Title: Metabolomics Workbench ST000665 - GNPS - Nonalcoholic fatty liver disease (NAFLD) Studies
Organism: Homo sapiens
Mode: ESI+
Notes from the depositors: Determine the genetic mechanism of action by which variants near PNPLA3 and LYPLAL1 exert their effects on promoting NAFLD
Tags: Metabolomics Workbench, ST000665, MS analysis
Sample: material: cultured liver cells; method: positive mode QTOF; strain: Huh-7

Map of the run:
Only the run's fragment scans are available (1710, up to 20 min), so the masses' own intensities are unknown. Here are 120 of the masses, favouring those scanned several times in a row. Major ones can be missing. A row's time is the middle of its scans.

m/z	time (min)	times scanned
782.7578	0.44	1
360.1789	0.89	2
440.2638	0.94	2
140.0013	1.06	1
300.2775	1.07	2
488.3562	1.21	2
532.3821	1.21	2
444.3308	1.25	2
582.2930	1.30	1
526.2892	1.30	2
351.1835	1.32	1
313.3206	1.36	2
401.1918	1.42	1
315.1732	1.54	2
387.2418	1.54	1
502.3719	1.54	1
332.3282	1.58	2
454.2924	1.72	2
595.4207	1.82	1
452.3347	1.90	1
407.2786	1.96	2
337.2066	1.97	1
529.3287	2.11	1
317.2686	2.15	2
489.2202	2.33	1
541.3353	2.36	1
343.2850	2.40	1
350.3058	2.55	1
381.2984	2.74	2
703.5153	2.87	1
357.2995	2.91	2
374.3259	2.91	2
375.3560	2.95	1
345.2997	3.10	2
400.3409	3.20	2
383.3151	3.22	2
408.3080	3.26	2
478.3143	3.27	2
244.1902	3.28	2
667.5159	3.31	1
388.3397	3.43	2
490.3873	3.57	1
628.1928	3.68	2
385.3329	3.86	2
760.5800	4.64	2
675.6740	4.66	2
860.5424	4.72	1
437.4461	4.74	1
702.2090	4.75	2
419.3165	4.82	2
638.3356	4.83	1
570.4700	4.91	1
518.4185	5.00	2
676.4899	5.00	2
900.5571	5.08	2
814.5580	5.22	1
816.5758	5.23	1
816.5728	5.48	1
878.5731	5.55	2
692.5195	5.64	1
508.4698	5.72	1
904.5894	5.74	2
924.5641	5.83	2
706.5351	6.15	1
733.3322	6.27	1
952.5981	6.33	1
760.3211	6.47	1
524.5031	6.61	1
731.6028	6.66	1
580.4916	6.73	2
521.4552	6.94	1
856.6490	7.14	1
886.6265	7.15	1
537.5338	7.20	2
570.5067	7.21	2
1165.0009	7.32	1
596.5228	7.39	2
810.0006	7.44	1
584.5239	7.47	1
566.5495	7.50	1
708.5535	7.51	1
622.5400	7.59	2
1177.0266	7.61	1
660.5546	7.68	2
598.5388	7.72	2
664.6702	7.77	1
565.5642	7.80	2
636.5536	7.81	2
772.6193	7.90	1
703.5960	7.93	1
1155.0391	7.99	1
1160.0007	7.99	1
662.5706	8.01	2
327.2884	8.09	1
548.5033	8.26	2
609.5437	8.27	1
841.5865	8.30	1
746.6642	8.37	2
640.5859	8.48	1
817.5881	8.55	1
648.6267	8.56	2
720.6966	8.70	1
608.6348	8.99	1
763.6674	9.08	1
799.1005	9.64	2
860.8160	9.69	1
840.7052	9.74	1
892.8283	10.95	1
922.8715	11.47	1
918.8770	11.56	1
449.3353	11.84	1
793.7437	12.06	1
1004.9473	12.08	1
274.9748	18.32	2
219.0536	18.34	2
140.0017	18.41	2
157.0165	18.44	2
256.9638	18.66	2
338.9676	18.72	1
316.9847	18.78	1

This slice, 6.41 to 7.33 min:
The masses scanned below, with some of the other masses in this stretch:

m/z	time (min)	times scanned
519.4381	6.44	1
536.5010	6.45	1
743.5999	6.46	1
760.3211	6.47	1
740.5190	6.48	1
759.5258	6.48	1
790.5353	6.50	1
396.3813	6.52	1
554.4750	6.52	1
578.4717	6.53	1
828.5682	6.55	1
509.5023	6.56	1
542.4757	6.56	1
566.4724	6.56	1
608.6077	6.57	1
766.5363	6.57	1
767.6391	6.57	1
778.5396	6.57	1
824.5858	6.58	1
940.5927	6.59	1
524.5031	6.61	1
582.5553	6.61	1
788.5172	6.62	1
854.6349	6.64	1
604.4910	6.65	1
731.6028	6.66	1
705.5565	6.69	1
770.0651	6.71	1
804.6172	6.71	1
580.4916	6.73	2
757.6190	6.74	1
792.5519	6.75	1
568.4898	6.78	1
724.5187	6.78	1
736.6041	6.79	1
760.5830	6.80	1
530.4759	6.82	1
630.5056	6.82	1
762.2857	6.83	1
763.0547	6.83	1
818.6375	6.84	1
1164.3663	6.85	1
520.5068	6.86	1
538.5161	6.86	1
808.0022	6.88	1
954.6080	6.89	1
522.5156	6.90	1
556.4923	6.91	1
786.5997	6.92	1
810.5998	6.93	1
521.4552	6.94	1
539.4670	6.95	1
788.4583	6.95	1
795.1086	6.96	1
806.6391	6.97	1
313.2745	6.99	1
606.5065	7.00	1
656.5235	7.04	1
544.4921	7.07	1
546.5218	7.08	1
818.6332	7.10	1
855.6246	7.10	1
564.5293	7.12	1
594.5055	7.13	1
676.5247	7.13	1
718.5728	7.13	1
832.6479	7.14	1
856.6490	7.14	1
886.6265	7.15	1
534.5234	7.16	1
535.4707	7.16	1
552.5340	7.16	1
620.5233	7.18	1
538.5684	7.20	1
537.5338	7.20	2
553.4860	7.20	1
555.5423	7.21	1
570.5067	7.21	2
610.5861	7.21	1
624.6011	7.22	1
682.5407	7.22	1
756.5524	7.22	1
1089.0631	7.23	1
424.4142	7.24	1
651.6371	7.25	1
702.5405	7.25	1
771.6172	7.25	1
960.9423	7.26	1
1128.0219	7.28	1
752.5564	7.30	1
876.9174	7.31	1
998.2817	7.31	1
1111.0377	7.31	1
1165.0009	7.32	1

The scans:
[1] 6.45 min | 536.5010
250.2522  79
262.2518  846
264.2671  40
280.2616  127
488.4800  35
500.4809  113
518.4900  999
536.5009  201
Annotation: C34H66NO3+; most likely C34H65NO3 as [M+H]+. No structure assigned. Confidence 1.00. Class: Sphingolipids.
Peaks: 250.2522: C17H32N+; 262.2518: C18H32N+; 264.2671: C18H34N+; 280.2616: C18H34NO+; 500.4809: C34H62NO+ (2 H2O lost); 518.4900: C34H64NO2+ (H2O lost); 536.5009: C34H66NO3+ (precursor)

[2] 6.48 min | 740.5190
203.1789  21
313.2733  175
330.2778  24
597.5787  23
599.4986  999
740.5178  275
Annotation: [M+H]+ of PE 36:4, C41H74NO8P (rule-based lipid annotation).
Peaks: 313.2733: C19H37O3+; 740.5178: C41H75NO8P+ (precursor)

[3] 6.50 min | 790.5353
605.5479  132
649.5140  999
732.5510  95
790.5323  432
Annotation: Fragments are those of a phosphatidylethanolamine. Mass fits PE 40:7, C45H76NO8P, as [M+H]+.
Peaks: 605.5479: C39H73O4+ (C6H4NO4P lost); 790.5323: C45H77NO8P+ (precursor)

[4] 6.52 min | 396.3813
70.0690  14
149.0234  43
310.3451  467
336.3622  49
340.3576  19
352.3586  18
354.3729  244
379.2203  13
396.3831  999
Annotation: The ion is C25H50NO2+. Confidence 0.96.
Peaks: 310.3451: C21H44N+ (C4H6O2 lost); 336.3622: C23H46N+ (C2H4O2 lost); 340.3576: C22H46NO+ (C3H4O lost); 354.3729: C23H48NO+ (C2H2O lost); 396.3831: C25H50NO2+ (precursor)

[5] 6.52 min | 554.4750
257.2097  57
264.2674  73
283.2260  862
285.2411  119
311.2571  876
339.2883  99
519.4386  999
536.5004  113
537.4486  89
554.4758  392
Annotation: Fragments are those of a diacylglycerol. Mass fits DG 14:1_16:1, C33H60O5, as [M+NH4]+.
Peaks: 257.2097: C15H29O3+; 264.2674: C18H34N+; 283.2260: C17H31O3+; 285.2411: C17H33O3+; 311.2571: C19H35O3+; 339.2883: C21H39O3+; 519.4386: C33H59O4+ (H2O + NH3 lost); 537.4486: C33H61O5+ (NH3 lost); 554.4758: C33H64NO5+ (precursor)

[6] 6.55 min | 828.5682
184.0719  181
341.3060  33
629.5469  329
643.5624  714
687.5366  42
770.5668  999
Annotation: phosphatidylserine; PS 39:3; C45H82NO10P; [M+H]+. Only the total of carbons and double bonds is known.
Peaks: 629.5469: C41H73O4+ (C4H10NO6P lost); 643.5624: C42H75O4+ (C3H8NO6P lost); 770.5668: C43H81NO8P+ (C2H2O2 lost)

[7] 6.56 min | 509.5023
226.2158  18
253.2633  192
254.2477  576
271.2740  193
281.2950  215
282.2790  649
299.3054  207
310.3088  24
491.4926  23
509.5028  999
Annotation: The ion is C32H65N2O2+. Confidence 0.99.
Peaks: 253.2633: C16H33N2+; 254.2477: C16H32NO+; 271.2740: C16H35N2O+; 281.2950: C18H37N2+; 282.2790: C18H36NO+; 299.3054: C18H39N2O+; 509.5028: C32H65N2O2+ (precursor)

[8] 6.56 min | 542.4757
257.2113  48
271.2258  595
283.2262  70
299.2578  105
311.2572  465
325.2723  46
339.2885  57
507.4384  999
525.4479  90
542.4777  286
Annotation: The fragments point to diacylglycerol: DG 13:0_16:1, C32H60O5, [M+NH4]+. Double-bond positions are not determined.
Peaks: 257.2113: C15H29O3+; 271.2258: C16H31O3+; 283.2262: C17H31O3+; 299.2578: C18H35O3+; 311.2572: C19H35O3+; 325.2723: C20H37O3+; 339.2885: C21H39O3+; 507.4384: C32H59O4+ (H2O + NH3 lost); 525.4479: C32H61O5+ (NH3 lost); 542.4777: C32H64NO5+ (precursor)

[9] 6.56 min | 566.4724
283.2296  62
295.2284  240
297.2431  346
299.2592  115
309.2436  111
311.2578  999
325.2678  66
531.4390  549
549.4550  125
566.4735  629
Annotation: DG 31:3, C34H60O5, [M+NH4]+; diacylglycerol by its class-specific fragments.
Peaks: 295.2284: C18H31O3+; 297.2431: C18H33O3+; 299.2592: C18H35O3+; 309.2436: C19H33O3+; 311.2578: C19H35O3+; 531.4390: C34H59O4+ (H2O + NH3 lost); 549.4550: C34H61O5+ (NH3 lost); 566.4735: C34H64NO5+ (precursor)

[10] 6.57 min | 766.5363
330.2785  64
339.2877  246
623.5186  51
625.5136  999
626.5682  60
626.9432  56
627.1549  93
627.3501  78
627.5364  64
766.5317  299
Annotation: Level 3: PE 38:5 | C43H76NO8P | [M+H]+. Sum composition; the individual chains are not resolved.
Peaks: 330.2785: C22H36NO+; 339.2877: C21H39O3+; 623.5186: C38H72O4P+ (C5H5NO4 lost); 627.5364: C41H71O4+ (C2H6NO4P lost); 766.5317: C43H77NO8P+ (precursor)

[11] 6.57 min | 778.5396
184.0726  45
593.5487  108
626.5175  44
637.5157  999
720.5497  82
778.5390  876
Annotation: Lipid: PE 39:6 (C44H76NO8P, [M+H]+).
Peaks: 593.5487: C38H73O4+ (C6H4NO4P lost); 778.5390: C44H77NO8P+ (precursor)

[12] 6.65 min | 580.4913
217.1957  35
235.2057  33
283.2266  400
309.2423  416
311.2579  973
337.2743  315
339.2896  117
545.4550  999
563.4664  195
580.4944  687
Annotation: Lipid: DG 32:3 (C35H62O5, [M+NH4]+).
Peaks: 283.2266: C17H31O3+; 309.2423: C19H33O3+; 311.2579: C19H35O3+; 337.2743: C21H37O3+; 339.2896: C21H39O3+; 545.4550: C35H61O4+ (H2O + NH3 lost); 563.4664: C35H63O5+ (NH3 lost); 580.4944: C35H66NO5+ (precursor)

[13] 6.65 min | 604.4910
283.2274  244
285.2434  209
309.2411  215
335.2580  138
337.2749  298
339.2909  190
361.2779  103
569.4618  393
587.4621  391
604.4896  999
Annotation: Lipid: DG 34:5 (C37H62O5, [M+NH4]+).
Peaks: 283.2274: C17H31O3+; 285.2434: C17H33O3+; 309.2411: C19H33O3+; 335.2580: C21H35O3+; 337.2749: C21H37O3+; 339.2909: C21H39O3+; 604.4896: C37H66NO5+ (precursor)

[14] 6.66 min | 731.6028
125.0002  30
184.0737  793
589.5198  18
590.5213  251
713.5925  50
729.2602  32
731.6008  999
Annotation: Lipid: SM 36:1;O2 (C41H83N2O6P, [M+H]+).
Peaks: 184.0737: C5H15NO4P+; 713.5925: C41H82N2O5P+ (H2O lost); 731.6008: C41H84N2O6P+ (precursor)

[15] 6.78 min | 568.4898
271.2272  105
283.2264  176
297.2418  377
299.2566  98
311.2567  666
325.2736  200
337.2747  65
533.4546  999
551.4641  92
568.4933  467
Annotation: diacylglycerol; DG 31:2; C34H62O5; [M+NH4]+.
Peaks: 271.2272: C16H31O3+; 283.2264: C17H31O3+; 297.2418: C18H33O3+; 299.2566: C18H35O3+; 311.2567: C19H35O3+; 325.2736: C20H37O3+; 337.2747: C21H37O3+; 533.4546: C34H61O4+ (H2O + NH3 lost); 551.4641: C34H63O5+ (NH3 lost); 568.4933: C34H66NO5+ (precursor)

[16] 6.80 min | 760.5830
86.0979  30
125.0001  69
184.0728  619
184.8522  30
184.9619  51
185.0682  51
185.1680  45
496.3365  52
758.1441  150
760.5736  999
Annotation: PC 34:1, C42H82NO8P, [M+H]+; phosphatidylcholine by its class-specific fragments.
Peaks: 125.0001: C2H6O4P+; 184.0728: C5H15NO4P+; 496.3365: C24H51NO7P+

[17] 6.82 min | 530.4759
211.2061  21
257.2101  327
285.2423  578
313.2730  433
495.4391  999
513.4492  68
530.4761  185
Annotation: Fragments are those of a diacylglycerol. Mass fits DG 28:0, C31H60O5, as [M+NH4]+.
Peaks: 257.2101: C15H29O3+; 285.2423: C17H33O3+; 313.2730: C19H37O3+; 495.4391: C31H59O4+ (H2O + NH3 lost); 513.4492: C31H61O5+ (NH3 lost); 530.4761: C31H64NO5+ (precursor)

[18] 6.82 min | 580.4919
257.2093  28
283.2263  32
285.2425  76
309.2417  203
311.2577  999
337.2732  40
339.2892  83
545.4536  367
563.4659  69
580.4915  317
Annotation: Level 3: DG 16:1_16:2 | C35H62O5 | [M+NH4]+.
Peaks: 285.2425: C17H33O3+; 309.2417: C19H33O3+; 311.2577: C19H35O3+; 337.2732: C21H37O3+; 339.2892: C21H39O3+; 545.4536: C35H61O4+ (H2O + NH3 lost); 563.4659: C35H63O5+ (NH3 lost); 580.4915: C35H66NO5+ (precursor)

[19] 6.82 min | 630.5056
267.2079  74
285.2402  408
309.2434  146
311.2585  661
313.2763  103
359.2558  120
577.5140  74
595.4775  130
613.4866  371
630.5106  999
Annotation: DG 36:6, C39H64O5, [M+NH4]+; diacylglycerol by its class-specific fragments.
Peaks: 285.2402: C17H33O3+; 309.2434: C19H33O3+; 311.2585: C19H35O3+; 313.2763: C22H35N+•; 359.2558: C23H35O3+; 613.4866: C39H65O5+ (NH3 lost); 630.5106: C39H68NO5+ (precursor)

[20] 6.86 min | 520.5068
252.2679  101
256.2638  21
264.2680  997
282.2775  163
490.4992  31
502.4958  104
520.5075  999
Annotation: The ion is C34H66NO2+. Confidence 1.00.
Peaks: 252.2679: C17H34N+; 264.2680: C18H34N+; 282.2775: C18H36NO+; 502.4958: C34H64NO+ (H2O lost); 520.5075: C34H66NO2+ (precursor)

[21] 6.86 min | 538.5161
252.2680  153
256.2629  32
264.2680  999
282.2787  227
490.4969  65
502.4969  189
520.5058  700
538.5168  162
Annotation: Level 3: Cer 18:1;O2/16:0 | C34H67NO3 | [M+H]+.
Peaks: 252.2680: C17H34N+; 264.2680: C18H34N+; 282.2787: C18H36NO+; 490.4969: C33H64NO+ (CH4O2 lost); 502.4969: C34H64NO+ (2 H2O lost); 520.5058: C34H66NO2+ (H2O lost); 538.5168: C34H68NO3+ (precursor)

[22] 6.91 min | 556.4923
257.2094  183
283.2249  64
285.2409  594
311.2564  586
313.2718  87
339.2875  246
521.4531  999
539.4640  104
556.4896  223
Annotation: diacylglycerol; DG 30:1; C33H62O5; [M+NH4]+.
Peaks: 257.2094: C15H29O3+; 283.2249: C17H31O3+; 285.2409: C17H33O3+; 311.2564: C19H35O3+; 313.2718: C19H37O3+; 339.2875: C21H39O3+; 521.4531: C33H61O4+ (H2O + NH3 lost); 539.4640: C33H63O5+ (NH3 lost); 556.4896: C33H66NO5+ (precursor)

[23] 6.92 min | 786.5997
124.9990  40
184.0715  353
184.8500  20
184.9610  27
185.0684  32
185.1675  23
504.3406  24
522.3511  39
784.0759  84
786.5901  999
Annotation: Lipid: PC 36:2 (C44H84NO8P, [M+H]+). Only the total of carbons and double bonds is known.
Peaks: 124.9990: C2H6O4P+

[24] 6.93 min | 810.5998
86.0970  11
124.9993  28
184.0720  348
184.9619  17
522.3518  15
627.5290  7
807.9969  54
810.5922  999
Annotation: Fragments are those of a phosphatidylcholine. Mass fits PC 38:4, C46H84NO8P, as [M+H]+.
Peaks: 124.9993: C2H6O4P+; 184.0720: C5H15NO4P+; 522.3518: C26H53NO7P+; 810.5922: C46H85NO8P+ (precursor)

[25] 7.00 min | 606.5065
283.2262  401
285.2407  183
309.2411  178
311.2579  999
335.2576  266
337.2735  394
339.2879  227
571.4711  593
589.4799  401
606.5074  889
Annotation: Lipid: DG 34:4 (C37H64O5, [M+NH4]+).
Peaks: 283.2262: C17H31O3+; 285.2407: C17H33O3+; 309.2411: C19H33O3+; 311.2579: C19H35O3+; 335.2576: C21H35O3+; 337.2735: C21H37O3+; 339.2879: C21H39O3+; 571.4711: C37H63O4+ (H2O + NH3 lost); 589.4799: C37H65O5+ (NH3 lost); 606.5074: C37H68NO5+ (precursor)

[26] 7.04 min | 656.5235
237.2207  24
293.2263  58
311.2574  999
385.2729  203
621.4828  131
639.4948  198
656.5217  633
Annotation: diacylglycerol; DG 16:1_22:6; C41H66O5; [M+NH4]+. Double-bond positions are not determined.
Peaks: 293.2263: C22H29+; 311.2574: C19H35O3+; 385.2729: C25H37O3+; 639.4948: C41H67O5+ (NH3 lost); 656.5217: C41H70NO5+ (precursor)

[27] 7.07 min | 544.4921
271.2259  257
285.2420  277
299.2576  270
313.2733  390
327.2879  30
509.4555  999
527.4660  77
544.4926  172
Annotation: [M+NH4]+ of DG 29:0, C32H62O5 (rule-based lipid annotation).
Peaks: 271.2259: C16H31O3+; 285.2420: C17H33O3+; 299.2576: C18H35O3+; 313.2733: C19H37O3+; 509.4555: C32H61O4+ (H2O + NH3 lost); 527.4660: C32H63O5+ (NH3 lost); 544.4926: C32H66NO5+ (precursor)

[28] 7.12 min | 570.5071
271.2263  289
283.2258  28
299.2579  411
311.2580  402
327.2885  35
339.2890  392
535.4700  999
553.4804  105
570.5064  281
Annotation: [M+NH4]+ of DG 31:1, C34H64O5 (rule-based lipid annotation). Only the total of carbons and double bonds is known.
Peaks: 271.2263: C16H31O3+; 299.2579: C18H35O3+; 311.2580: C19H35O3+; 339.2890: C21H39O3+; 535.4700: C34H63O4+ (H2O + NH3 lost); 553.4804: C34H65O5+ (NH3 lost); 570.5064: C34H68NO5+ (precursor)

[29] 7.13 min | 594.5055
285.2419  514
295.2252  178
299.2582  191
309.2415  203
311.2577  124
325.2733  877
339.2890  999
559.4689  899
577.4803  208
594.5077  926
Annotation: DG 33:3, C36H64O5, [M+NH4]+; diacylglycerol by its class-specific fragments.
Peaks: 285.2419: C17H33O3+; 295.2252: C18H31O3+; 299.2582: C18H35O3+; 309.2415: C19H33O3+; 311.2577: C19H35O3+; 325.2733: C20H37O3+; 339.2890: C21H39O3+; 559.4689: C36H63O4+ (H2O + NH3 lost); 577.4803: C36H65O5+ (NH3 lost); 594.5077: C36H68NO5+ (precursor)

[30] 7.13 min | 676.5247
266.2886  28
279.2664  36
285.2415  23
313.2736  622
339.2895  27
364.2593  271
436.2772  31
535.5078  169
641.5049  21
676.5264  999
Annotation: Tentative: PE O-32:1 (C37H74NO7P, [M+H]+).
Peaks: 285.2415: C17H33O3+; 313.2736: C19H37O3+; 364.2593: C18H39NO4P+; 676.5264: C37H75NO7P+ (precursor)

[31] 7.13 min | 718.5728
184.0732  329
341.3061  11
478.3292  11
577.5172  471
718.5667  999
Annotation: Lipid: PC O-32:1 (C40H80NO7P, [M+H]+).
Peaks: 184.0732: C5H15NO4P+; 577.5172: C37H69O4+; 718.5667: C40H81NO7P+ (precursor)

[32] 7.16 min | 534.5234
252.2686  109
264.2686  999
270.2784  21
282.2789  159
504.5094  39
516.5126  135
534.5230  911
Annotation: The ion is C35H68NO2+. Confidence 1.00.
Peaks: 252.2686: C17H34N+; 264.2686: C18H34N+; 282.2789: C18H36NO+; 516.5126: C35H66NO+ (H2O lost); 534.5230: C35H68NO2+ (precursor)

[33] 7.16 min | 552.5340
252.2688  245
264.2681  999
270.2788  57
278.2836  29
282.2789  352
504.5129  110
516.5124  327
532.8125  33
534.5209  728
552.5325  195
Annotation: [M+H]+ of Cer 18:1;O2/17:0, C35H69NO3 (rule-based lipid annotation).
Peaks: 252.2688: C17H34N+; 264.2681: C18H34N+; 270.2788: C17H36NO+; 282.2789: C18H36NO+; 504.5129: C34H66NO+ (CH4O2 lost); 516.5124: C35H66NO+ (2 H2O lost); 534.5209: C35H68NO2+ (H2O lost); 552.5325: C35H70NO3+ (precursor)

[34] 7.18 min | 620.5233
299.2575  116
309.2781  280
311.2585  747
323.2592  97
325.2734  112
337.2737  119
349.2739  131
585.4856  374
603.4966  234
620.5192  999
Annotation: DG 35:4, C38H66O5, [M+NH4]+; diacylglycerol by its class-specific fragments.
Peaks: 299.2575: C18H35O3+; 309.2781: C20H37O2+; 311.2585: C19H35O3+; 323.2592: C20H35O3+; 325.2734: C20H37O3+; 337.2737: C21H37O3+; 349.2739: C22H37O3+; 585.4856: C38H65O4+ (H2O + NH3 lost); 603.4966: C38H67O5+ (NH3 lost); 620.5192: C38H70NO5+ (precursor)

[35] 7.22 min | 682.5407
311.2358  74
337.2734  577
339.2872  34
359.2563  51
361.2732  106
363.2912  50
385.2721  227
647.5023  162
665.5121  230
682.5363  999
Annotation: diacylglycerol; DG 40:8; C43H68O5; [M+NH4]+.
Peaks: 311.2358: C22H31O+; 337.2734: C21H37O3+; 339.2872: C21H39O3+; 359.2563: C23H35O3+; 361.2732: C23H37O3+; 363.2912: C23H39O3+; 385.2721: C25H37O3+; 647.5023: C43H67O4+ (H2O + NH3 lost); 665.5121: C43H69O5+ (NH3 lost); 682.5363: C43H72NO5+ (precursor)

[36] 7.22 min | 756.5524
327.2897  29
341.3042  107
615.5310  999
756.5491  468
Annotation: The ion is C42H79NO8P+. Confidence 1.00.
Peaks: 341.3042: C21H41O3+; 615.5310: C40H71O4+ (C2H8NO4P lost); 756.5491: C42H79NO8P+ (precursor)

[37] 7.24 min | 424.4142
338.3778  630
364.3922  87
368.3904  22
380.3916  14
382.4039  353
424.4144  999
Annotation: Best ion formula, uncertain: C27H54NO2+. Confidence 0.76.
Peaks: 338.3778: C23H48N+ (C4H6O2 lost); 364.3922: C25H50N+ (C2H4O2 lost); 382.4039: C25H52NO+ (C2H2O lost); 424.4144: C27H54NO2+ (precursor)

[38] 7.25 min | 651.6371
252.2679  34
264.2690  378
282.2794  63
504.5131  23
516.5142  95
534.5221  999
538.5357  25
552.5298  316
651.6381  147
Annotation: Lipid Cer 41:2;O2 (C41H79NO3, [M+NH4]+); chains and positions are not fixed. Confidence 0.91.
Peaks: 264.2690: C18H34N+; 282.2794: C18H36NO+; 534.5221: C35H68NO2+ (C6H15NO lost); 651.6381: C41H83N2O3+ (precursor)

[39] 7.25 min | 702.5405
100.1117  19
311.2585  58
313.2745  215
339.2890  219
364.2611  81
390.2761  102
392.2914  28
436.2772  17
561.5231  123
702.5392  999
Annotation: C39H77NO7P+; most likely C39H76NO7P as [M+H]+. No structure assigned. Confidence 0.98.
Peaks: 100.1117: C6H14N+; 311.2585: C19H35O3+; 313.2745: C19H37O3+; 339.2890: C21H39O3+; 390.2761: C20H41NO4P+; 392.2914: C20H43NO4P+; 561.5231: C37H69O3+ (C2H8NO4P lost); 702.5392: C39H77NO7P+ (precursor)

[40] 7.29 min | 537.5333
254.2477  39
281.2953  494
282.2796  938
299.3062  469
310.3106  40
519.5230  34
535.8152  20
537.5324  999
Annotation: C34H69N2O2+; most likely C34H68N2O2 as [M+H]+. No structure assigned. Confidence 0.99.
Peaks: 254.2477: C16H32NO+; 281.2953: C18H37N2+; 282.2796: C18H36NO+; 299.3062: C18H39N2O+; 310.3106: C20H40NO+; 537.5324: C34H69N2O2+ (precursor)
Possible structures for C34H68N2O2 [M+H]+ (probability): N-[2-(hexadecanoylamino)ethyl]hexadecanamide, CCCCCCCCCCCCCCCC(=O)NCCNC(=O)CCCCCCCCCCCCCCC (56%); CCCCCCCCCCCCCCCCCC(=O)NCCNC(=O)CCCCCCCCCCCCC (in silico) (4%); other (40%)

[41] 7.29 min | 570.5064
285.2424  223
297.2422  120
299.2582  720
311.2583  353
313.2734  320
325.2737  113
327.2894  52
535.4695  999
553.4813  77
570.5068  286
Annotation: Fragments are those of a diacylglycerol. Mass fits DG 31:1, C34H64O5, as [M+NH4]+.
Peaks: 285.2424: C17H33O3+; 297.2422: C18H33O3+; 299.2582: C18H35O3+; 311.2583: C19H35O3+; 313.2734: C19H37O3+; 325.2737: C20H37O3+; 327.2894: C20H39O3+; 535.4695: C34H63O4+ (H2O + NH3 lost); 553.4813: C34H65O5+ (NH3 lost); 570.5068: C34H68NO5+ (precursor)

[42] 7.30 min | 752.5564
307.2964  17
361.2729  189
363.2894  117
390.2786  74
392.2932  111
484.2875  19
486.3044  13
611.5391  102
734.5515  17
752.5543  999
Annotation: Lipid PE O-38:5 (C43H78NO7P, [M+H]+); chains and positions are not fixed. Confidence 0.94.
Peaks: 361.2729: C23H37O3+; 363.2894: C23H39O3+; 611.5391: C41H71O3+ (C2H8NO4P lost); 734.5515: C43H77NO6P+ (H2O lost); 752.5543: C43H79NO7P+ (precursor)

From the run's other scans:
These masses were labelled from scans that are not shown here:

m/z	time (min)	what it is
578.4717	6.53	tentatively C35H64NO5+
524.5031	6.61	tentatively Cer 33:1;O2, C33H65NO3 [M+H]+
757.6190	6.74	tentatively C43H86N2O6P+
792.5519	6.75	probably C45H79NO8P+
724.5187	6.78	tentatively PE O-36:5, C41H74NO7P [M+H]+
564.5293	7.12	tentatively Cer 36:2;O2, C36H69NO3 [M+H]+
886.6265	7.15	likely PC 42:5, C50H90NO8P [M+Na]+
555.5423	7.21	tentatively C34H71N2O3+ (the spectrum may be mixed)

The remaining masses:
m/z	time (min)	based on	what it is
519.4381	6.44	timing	probably [M+H-H2O]+ of the molecule that gives 554.4750 (DG 14:1_16:1)
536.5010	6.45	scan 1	probably C34H65NO3 [M+H]+
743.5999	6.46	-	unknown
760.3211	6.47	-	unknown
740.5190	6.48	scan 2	PE 36:4, C41H74NO8P [M+H]+
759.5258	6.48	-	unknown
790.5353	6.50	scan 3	PE 40:7, C45H76NO8P [M+H]+
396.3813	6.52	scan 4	C25H50NO2+
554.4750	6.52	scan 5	DG 14:1_16:1, C33H60O5 [M+NH4]+
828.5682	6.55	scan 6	PS 39:3, C45H82NO10P [M+H]+
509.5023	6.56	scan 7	C32H65N2O2+
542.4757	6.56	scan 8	DG 13:0_16:1, C32H60O5 [M+NH4]+
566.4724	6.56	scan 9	DG 31:3, C34H60O5 [M+NH4]+
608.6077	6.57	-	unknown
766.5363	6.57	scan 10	PE 38:5, C43H76NO8P [M+H]+
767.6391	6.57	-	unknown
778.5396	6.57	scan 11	PE 39:6, C44H76NO8P [M+H]+
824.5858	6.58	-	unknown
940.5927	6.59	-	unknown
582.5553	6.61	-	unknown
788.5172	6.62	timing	probably [M+Na]+ of the molecule that gives 766.5363 (PE 38:5)
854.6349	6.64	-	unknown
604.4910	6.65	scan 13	DG 34:5, C37H62O5 [M+NH4]+
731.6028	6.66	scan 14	SM 36:1;O2, C41H83N2O6P [M+H]+
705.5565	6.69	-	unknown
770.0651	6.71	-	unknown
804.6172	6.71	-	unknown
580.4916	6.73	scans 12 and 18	DG 32:3, C35H62O5 [M+NH4]+
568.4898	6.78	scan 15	DG 31:2, C34H62O5 [M+NH4]+
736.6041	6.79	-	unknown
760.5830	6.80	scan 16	PC 34:1, C42H82NO8P [M+H]+
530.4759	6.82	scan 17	DG 28:0, C31H60O5 [M+NH4]+
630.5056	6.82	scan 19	DG 36:6, C39H64O5 [M+NH4]+
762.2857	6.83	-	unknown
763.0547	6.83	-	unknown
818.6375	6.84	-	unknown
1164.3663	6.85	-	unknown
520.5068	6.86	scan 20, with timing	probably [M+H-H2O]+ of the molecule that gives 538.5161 (Cer 18:1;O2/16:0)
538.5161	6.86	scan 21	Cer 18:1;O2/16:0, C34H67NO3 [M+H]+
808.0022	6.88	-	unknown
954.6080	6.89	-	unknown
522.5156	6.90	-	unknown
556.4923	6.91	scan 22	DG 30:1, C33H62O5 [M+NH4]+
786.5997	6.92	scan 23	PC 36:2, C44H84NO8P [M+H]+
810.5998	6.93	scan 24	PC 38:4, C46H84NO8P [M+H]+
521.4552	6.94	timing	probably [M+H-H2O]+ of the molecule that gives 556.4923 (DG 30:1)
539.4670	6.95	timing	probably [M+H]+ of the molecule that gives 556.4923 (DG 30:1)
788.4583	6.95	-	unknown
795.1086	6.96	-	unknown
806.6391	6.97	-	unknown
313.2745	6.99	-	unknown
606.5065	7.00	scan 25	DG 34:4, C37H64O5 [M+NH4]+
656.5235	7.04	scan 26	DG 16:1_22:6, C41H66O5 [M+NH4]+
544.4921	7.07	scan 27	DG 29:0, C32H62O5 [M+NH4]+
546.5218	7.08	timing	probably [M+H-H2O]+ of the molecule that gives 564.5293 (tentatively Cer 36:2;O2)
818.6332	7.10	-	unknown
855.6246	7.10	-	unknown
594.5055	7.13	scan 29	DG 33:3, C36H64O5 [M+NH4]+
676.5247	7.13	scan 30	tentatively PE O-32:1 or an isomer, C37H74NO7P [M+H]+
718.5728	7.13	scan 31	PC O-32:1, C40H80NO7P [M+H]+
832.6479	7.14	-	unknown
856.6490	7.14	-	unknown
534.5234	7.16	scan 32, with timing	probably [M+H-H2O]+ of the molecule that gives 552.5340 (Cer 18:1;O2/17:0)
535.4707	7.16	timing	probably [M+H-H2O]+ of the molecule that gives 570.5067 (DG 31:1)
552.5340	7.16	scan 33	Cer 18:1;O2/17:0, C35H69NO3 [M+H]+
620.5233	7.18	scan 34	DG 35:4, C38H66O5 [M+NH4]+
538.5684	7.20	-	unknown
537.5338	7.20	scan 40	probably C34H68N2O2 [M+H]+
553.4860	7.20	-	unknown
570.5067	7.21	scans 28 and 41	DG 31:1, C34H64O5 [M+NH4]+
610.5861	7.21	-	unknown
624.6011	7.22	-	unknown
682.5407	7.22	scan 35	DG 40:8, C43H68O5 [M+NH4]+
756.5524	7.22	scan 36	C42H79NO8P+
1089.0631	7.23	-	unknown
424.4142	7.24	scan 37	tentatively C27H54NO2+
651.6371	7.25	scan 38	Cer 41:2;O2, C41H79NO3 [M+NH4]+
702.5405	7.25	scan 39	probably C39H76NO7P [M+H]+
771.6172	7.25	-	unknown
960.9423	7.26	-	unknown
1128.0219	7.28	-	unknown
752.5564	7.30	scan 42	PE O-38:5, C43H78NO7P [M+H]+
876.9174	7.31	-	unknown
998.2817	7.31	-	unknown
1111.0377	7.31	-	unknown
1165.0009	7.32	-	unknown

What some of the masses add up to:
- At 6.52 min, 2 masses probably come from one molecule, DG 14:1_16:1 (C33H60O5): 554.4750 [M+NH4]+ and 519.4381 [M+H-H2O]+.
- At 6.57 min, 2 masses probably come from one molecule, PE 38:5 (C43H76NO8P): 766.5363 [M+H]+ and 788.5172 [M+Na]+.
- At 6.86 min, 2 masses probably come from one molecule, Cer 18:1;O2/16:0 (C34H67NO3): 538.5161 [M+H]+ and 520.5068 [M+H-H2O]+.
- At 6.91 min, 3 masses probably come from one molecule, DG 30:1 (C33H62O5): 556.4923 [M+NH4]+, 539.4670 [M+H]+ and 521.4552 [M+H-H2O]+.
- At 7.12 min, 2 masses probably come from one molecule, tentatively Cer 36:2;O2 (C36H69NO3): 564.5293 [M+H]+ and 546.5218 [M+H-H2O]+.
- At 7.16 min, 2 masses probably come from one molecule, Cer 18:1;O2/17:0 (C35H69NO3): 552.5340 [M+H]+ and 534.5234 [M+H-H2O]+.
- At 7.21 min, 2 masses probably come from one molecule, DG 31:1 (C34H64O5): 570.5067 [M+NH4]+ and 535.4707 [M+H-H2O]+.